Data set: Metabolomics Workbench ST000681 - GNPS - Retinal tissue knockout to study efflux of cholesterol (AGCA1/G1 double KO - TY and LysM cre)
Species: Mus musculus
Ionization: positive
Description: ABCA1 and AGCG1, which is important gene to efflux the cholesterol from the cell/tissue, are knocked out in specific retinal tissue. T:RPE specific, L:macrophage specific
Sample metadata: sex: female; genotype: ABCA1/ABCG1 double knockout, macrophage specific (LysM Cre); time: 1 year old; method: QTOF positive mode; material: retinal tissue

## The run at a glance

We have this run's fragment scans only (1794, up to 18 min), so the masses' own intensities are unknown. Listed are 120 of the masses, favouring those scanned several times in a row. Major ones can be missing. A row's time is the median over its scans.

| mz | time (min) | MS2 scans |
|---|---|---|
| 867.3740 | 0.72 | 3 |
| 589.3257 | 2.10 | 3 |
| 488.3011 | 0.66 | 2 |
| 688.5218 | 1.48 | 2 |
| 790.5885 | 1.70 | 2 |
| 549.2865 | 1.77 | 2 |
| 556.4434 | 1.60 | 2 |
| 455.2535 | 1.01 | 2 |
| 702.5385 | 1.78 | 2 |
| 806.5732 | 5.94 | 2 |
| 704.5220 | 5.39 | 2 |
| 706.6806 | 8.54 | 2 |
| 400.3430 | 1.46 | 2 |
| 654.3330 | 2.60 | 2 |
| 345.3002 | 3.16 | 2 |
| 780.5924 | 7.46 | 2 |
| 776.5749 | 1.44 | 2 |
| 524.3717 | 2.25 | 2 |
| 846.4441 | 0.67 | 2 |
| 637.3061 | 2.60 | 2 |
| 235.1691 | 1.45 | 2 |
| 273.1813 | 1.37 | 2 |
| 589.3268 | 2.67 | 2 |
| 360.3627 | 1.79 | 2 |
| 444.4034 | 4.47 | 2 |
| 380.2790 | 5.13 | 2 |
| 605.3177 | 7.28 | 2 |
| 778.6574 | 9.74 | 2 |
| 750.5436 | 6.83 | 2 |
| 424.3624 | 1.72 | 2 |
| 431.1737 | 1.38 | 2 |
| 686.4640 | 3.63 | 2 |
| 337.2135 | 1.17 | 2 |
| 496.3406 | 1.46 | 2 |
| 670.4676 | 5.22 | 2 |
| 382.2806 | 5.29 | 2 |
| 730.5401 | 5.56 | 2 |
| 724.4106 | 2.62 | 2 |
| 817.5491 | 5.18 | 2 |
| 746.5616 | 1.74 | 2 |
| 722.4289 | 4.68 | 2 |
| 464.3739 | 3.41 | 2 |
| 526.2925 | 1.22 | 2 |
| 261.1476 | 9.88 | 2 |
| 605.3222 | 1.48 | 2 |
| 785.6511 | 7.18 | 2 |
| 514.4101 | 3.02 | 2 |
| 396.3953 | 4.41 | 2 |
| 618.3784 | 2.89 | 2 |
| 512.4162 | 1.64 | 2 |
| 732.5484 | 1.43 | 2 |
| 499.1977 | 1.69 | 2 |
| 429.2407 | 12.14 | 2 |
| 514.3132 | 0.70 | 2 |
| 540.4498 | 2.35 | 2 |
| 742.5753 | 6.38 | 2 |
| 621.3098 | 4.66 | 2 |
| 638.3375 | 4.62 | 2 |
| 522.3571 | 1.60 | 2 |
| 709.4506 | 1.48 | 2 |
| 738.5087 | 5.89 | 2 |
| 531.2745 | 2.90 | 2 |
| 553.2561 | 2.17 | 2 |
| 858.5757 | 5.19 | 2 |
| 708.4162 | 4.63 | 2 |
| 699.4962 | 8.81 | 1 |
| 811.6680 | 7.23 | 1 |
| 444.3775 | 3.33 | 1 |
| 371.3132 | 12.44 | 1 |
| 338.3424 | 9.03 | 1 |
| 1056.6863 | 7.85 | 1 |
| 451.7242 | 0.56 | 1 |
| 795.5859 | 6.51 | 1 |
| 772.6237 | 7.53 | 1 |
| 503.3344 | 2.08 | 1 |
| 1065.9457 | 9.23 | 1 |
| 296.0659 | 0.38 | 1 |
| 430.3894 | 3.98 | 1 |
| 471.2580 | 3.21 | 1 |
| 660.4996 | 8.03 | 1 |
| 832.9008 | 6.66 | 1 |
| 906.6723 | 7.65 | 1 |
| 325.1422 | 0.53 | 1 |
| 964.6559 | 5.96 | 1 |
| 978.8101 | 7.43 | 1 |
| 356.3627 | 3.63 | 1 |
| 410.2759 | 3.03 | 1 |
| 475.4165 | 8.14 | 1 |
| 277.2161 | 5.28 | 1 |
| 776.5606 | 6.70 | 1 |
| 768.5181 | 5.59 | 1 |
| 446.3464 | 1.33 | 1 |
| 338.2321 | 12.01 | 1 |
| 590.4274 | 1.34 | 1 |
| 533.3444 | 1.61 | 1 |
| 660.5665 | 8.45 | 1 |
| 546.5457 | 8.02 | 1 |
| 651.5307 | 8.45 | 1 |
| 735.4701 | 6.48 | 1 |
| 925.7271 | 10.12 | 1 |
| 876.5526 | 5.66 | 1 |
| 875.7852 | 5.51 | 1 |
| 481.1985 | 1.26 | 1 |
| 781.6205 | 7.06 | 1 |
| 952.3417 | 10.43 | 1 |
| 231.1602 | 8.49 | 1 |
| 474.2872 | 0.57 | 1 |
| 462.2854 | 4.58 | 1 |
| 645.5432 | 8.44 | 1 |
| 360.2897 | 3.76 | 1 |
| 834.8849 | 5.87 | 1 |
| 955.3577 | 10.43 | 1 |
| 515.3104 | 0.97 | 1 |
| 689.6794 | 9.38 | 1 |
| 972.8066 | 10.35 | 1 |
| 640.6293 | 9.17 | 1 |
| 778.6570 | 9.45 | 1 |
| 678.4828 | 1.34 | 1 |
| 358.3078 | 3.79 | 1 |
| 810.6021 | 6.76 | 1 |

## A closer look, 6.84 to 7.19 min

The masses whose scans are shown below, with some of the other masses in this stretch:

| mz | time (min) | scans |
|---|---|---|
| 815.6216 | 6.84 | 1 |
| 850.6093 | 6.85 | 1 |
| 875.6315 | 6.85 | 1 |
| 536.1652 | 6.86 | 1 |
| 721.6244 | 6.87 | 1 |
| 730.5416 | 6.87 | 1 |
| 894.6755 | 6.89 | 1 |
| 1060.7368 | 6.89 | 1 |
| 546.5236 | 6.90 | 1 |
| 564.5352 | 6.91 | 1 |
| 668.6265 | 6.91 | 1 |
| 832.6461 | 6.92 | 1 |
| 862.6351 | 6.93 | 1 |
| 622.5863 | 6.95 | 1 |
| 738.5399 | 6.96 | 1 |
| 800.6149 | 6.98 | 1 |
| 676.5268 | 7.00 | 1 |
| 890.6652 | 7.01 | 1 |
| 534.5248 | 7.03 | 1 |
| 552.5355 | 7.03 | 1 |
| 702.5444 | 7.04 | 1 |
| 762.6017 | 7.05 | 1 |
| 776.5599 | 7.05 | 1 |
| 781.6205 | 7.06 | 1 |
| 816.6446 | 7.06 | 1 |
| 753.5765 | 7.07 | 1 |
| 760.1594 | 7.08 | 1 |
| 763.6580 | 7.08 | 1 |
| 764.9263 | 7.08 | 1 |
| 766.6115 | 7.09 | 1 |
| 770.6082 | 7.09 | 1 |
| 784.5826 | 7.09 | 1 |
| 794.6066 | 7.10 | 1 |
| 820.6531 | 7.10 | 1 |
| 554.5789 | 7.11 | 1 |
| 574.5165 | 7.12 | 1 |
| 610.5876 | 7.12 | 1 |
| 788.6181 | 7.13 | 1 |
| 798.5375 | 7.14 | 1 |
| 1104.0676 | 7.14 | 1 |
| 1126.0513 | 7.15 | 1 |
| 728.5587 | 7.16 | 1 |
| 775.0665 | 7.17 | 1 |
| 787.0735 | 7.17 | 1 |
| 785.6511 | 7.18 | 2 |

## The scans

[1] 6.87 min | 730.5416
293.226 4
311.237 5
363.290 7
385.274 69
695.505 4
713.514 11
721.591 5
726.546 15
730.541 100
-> [M+NH4]+ of DG 22:6_22:6, C47H68O5 (rule-based lipid annotation). Chain lengths come from the fragments; sn-positions and double-bond positions are open.
Fragment ions: 293.226 C22H29+ | 311.237 C22H31O+ | 363.290 C23H39O3+ | 385.274 C25H37O3+ | 695.505 C47H67O4+ | 713.514 C47H69O5+ | 730.541 C47H72NO5+ precursor

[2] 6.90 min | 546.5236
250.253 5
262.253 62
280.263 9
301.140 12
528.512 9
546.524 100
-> The ion is C36H68NO2+. Confidence 1.00.
Fragment ions: 250.253 C17H32N+ | 262.253 C18H32N+ | 280.263 C18H34NO+ | 528.512 C36H66NO+ | 546.524 C36H68NO2+ precursor

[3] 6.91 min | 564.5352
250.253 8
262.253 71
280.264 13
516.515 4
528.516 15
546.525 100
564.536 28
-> Tentatively the lipid Cer 36:2;O2 (C36H69NO3, [M+H]+). Confidence 0.58.
Fragment ions: 250.253 C17H32N+ | 262.253 C18H32N+ | 280.264 C18H34NO+ | 516.515 C35H66NO+ | 528.516 C36H66NO+ | 546.525 C36H68NO2+ | 564.536 C36H70NO3+ precursor

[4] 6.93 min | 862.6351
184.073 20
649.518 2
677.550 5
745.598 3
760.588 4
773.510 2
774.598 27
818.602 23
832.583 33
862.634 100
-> Fragments are those of a phosphatidylcholine. Mass fits PC 42:6, C50H88NO8P, as [M+H]+. Sum composition; the individual chains are not resolved.
Fragment ions: 184.073 C5H15NO4P+ | 760.588 C49H78NO5+ | 774.598 C43H85NO8P+ | 818.602 C48H85NO7P+ | 832.583 C48H83NO8P+ | 862.634 C50H89NO8P+ precursor

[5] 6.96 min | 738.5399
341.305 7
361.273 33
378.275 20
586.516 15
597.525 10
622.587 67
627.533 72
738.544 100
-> Best ion formula, uncertain: C42H77NO7P+.
Fragment ions: 341.305 C21H41O3+ | 361.273 C23H37O3+ | 378.275 C19H41NO4P+ | 597.525 C40H69O3+ | 627.533 C41H71O4+ | 738.544 C42H77NO7P+ precursor

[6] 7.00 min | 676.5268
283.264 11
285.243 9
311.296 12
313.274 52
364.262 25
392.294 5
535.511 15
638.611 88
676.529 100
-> The ion is C37H75NO7P+.

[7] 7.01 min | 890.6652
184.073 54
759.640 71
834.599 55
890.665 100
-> Level 3: PC 44:6 | C52H92NO8P | [M+H]+. Sum composition; the individual chains are not resolved.
Fragment ions: 184.073 C5H15NO4P+ | 759.640 C48H88O4P+ | 834.599 C48H85NO8P+ | 890.665 C52H93NO8P+ precursor

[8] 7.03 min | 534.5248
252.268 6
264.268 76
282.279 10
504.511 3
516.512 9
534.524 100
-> The ion is C35H68NO2+. Confidence 1.00.
Fragment ions: 252.268 C17H34N+ | 264.268 C18H34N+ | 282.279 C18H36NO+ | 516.512 C35H66NO+ | 534.524 C35H68NO2+ precursor

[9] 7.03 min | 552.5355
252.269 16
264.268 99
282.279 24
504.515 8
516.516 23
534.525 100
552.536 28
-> Lipid: Cer 18:1;O2/17:0 (C35H69NO3, [M+H]+). Double-bond positions are not determined.
Fragment ions: 252.269 C17H34N+ | 264.268 C18H34N+ | 282.279 C18H36NO+ | 504.515 C34H66NO+ | 516.516 C35H66NO+ | 534.525 C35H68NO2+ | 552.536 C35H70NO3+ precursor

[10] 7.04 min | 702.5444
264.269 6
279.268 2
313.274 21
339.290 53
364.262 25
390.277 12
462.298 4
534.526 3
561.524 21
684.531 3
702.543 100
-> The ion is C39H77NO7P+. Confidence 1.00.
Fragment ions: 264.269 C18H34N+ | 279.268 C19H35O+ | 313.274 C19H37O3+ | 339.290 C21H39O3+ | 390.277 C20H41NO4P+ | 462.298 C23H45NO6P+ | 534.526 C35H68NO2+ | 561.524 C37H69O3+ | 684.531 C39H75NO6P+ | 702.543 C39H77NO7P+ precursor

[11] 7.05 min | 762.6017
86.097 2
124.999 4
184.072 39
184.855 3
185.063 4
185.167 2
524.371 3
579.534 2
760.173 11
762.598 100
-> PC 34:0, C42H84NO8P, [M+H]+; phosphatidylcholine by its class-specific fragments.
Fragment ions: 86.097 C5H12N+ | 124.999 C2H6O4P+ | 184.072 C5H15NO4P+ | 524.371 C26H55NO7P+ | 579.534 C37H71O4+ | 762.598 C42H85NO8P+ precursor

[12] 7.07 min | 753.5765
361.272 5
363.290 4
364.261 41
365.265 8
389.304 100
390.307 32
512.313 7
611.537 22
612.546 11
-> Best ion formula, uncertain: C44H82O7P+. Another ion of the same compound would help confirm this. Confidence 0.61.
Fragment ions: 361.272 C23H37O3+ | 363.290 C23H39O3+ | 364.261 C22H36O4+• | 389.304 C25H41O3+ | 611.537 C41H71O3+ | 612.546 C41H72O3+•

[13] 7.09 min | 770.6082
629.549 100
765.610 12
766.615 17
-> Best ion formula, uncertain: C44H85NO7P+. Confidence 0.78.
Fragment ions: 629.549 C41H73O4+

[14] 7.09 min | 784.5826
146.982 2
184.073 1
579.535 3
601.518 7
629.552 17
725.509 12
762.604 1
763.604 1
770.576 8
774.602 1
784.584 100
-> Elutes with scan 11, and together they fit one molecule, C42H84NO8P, as [M+H]+ there and [M+Na]+ here. Tentatively the lipid PC 34:0 (C42H84NO8P, [M+Na]+). A better scan would help confirm this. Confidence 0.57.
Fragment ions: 146.982 C2H5NaO4P+ | 579.535 C37H71O4+ | 629.552 C41H73O4+ | 725.509 C39H75NaO8P+ | 784.584 C42H84NNaO8P+ precursor

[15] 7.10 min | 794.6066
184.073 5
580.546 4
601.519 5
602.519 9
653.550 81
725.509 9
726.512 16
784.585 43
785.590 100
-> Best ion formula, uncertain: C46H85NO7P+.

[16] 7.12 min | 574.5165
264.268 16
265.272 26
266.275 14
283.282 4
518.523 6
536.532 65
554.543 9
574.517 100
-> The ion is C35H69NNaO3+. A better scan would help confirm this.

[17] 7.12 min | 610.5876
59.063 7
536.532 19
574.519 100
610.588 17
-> Likely inorganic or metal-containing ion. A better scan would help confirm this. Confidence 0.78.

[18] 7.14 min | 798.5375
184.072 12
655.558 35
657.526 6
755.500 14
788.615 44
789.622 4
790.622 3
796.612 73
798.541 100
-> Best ion formula, uncertain: C45H78NNaO7P+. A better scan would help confirm this.

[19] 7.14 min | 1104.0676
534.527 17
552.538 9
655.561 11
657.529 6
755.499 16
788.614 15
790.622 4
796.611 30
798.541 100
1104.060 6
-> Best ion formula, uncertain: C70H139N2O6+. Some main peaks are unassigned, so the spectrum may be mixed.

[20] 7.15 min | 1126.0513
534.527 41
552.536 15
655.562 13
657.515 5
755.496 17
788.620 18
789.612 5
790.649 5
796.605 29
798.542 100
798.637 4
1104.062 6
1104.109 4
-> Best ion formula, uncertain: C70H138N2NaO6+. Another ion of the same compound would help confirm this. Some main peaks are unassigned, so the spectrum may be mixed.

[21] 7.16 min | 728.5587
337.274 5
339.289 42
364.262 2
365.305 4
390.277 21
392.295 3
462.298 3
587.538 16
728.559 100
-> The ion is C41H79NO7P+. Confidence 0.99.
Fragment ions: 337.274 C21H37O3+ | 339.289 C21H39O3+ | 365.305 C23H41O3+ | 392.295 C27H38NO+ | 462.298 C23H45NO6P+ | 587.538 C39H71O3+ | 728.559 C41H79NO7P+ precursor

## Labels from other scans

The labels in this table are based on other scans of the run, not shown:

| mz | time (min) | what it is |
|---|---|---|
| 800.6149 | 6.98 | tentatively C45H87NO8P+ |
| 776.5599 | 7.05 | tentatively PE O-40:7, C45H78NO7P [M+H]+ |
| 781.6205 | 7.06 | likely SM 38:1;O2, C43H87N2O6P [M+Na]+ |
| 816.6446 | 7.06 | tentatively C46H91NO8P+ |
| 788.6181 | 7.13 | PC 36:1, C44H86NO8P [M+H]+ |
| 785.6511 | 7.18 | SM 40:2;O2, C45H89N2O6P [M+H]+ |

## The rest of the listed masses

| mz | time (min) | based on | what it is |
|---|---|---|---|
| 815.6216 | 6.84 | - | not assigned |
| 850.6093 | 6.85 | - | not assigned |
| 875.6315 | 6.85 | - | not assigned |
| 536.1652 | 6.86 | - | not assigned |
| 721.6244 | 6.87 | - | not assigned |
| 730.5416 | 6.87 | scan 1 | DG 22:6_22:6, C47H68O5 [M+NH4]+ |
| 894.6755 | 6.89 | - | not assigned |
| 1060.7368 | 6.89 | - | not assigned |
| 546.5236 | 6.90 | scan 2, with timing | probably [M+H-H2O]+ of the molecule that gives 564.5352 (tentatively Cer 36:2;O2) |
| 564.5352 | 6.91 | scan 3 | tentatively Cer 36:2;O2, C36H69NO3 [M+H]+ |
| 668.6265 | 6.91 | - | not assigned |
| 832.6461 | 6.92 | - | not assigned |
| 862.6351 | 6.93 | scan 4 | PC 42:6, C50H88NO8P [M+H]+ |
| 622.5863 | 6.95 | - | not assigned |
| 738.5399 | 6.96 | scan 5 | tentatively C42H77NO7P+ |
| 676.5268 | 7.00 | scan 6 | probably C37H75NO7P+ |
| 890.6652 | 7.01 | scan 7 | PC 44:6, C52H92NO8P [M+H]+ |
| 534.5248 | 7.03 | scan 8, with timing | probably [M+H-H2O]+ of the molecule that gives 552.5355 (Cer 18:1;O2/17:0) |
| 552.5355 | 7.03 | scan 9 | Cer 18:1;O2/17:0, C35H69NO3 [M+H]+ |
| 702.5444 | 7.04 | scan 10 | C39H77NO7P+ |
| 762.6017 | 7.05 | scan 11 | PC 34:0, C42H84NO8P [M+H]+ |
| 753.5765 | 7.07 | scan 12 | tentatively C44H82O7P+ |
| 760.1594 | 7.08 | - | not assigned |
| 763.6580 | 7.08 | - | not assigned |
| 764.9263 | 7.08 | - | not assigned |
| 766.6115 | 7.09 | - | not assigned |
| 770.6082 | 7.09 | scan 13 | tentatively C44H85NO7P+ |
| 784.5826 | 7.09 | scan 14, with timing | probably [M+Na]+ of the molecule that gives 762.6017 (PC 34:0) |
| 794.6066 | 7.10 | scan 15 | tentatively C46H85NO7P+ |
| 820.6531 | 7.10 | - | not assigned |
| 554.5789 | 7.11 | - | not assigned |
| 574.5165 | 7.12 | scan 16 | probably C35H69NNaO3+ |
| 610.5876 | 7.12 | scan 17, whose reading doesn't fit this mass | not assigned |
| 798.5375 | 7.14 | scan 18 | tentatively C45H78NNaO7P+ |
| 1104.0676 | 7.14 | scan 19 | tentatively C70H139N2O6+ (the spectrum may be mixed) |
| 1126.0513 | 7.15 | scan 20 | tentatively C70H138N2NaO6+ (the spectrum may be mixed) |
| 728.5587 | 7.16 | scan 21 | C41H79NO7P+ |
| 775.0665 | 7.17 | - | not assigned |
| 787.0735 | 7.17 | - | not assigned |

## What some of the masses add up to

- At 6.91 min, 2 masses probably come from one molecule, tentatively Cer 36:2;O2 (C36H69NO3): 564.5352 [M+H]+ and 546.5236 [M+H-H2O]+.
- At 7.03 min, 2 masses probably come from one molecule, Cer 18:1;O2/17:0 (C35H69NO3): 552.5355 [M+H]+ and 534.5248 [M+H-H2O]+.
- At 7.05 min, 2 masses probably come from one molecule, PC 34:0 (C42H84NO8P): 762.6017 [M+H]+ and 784.5826 [M+Na]+.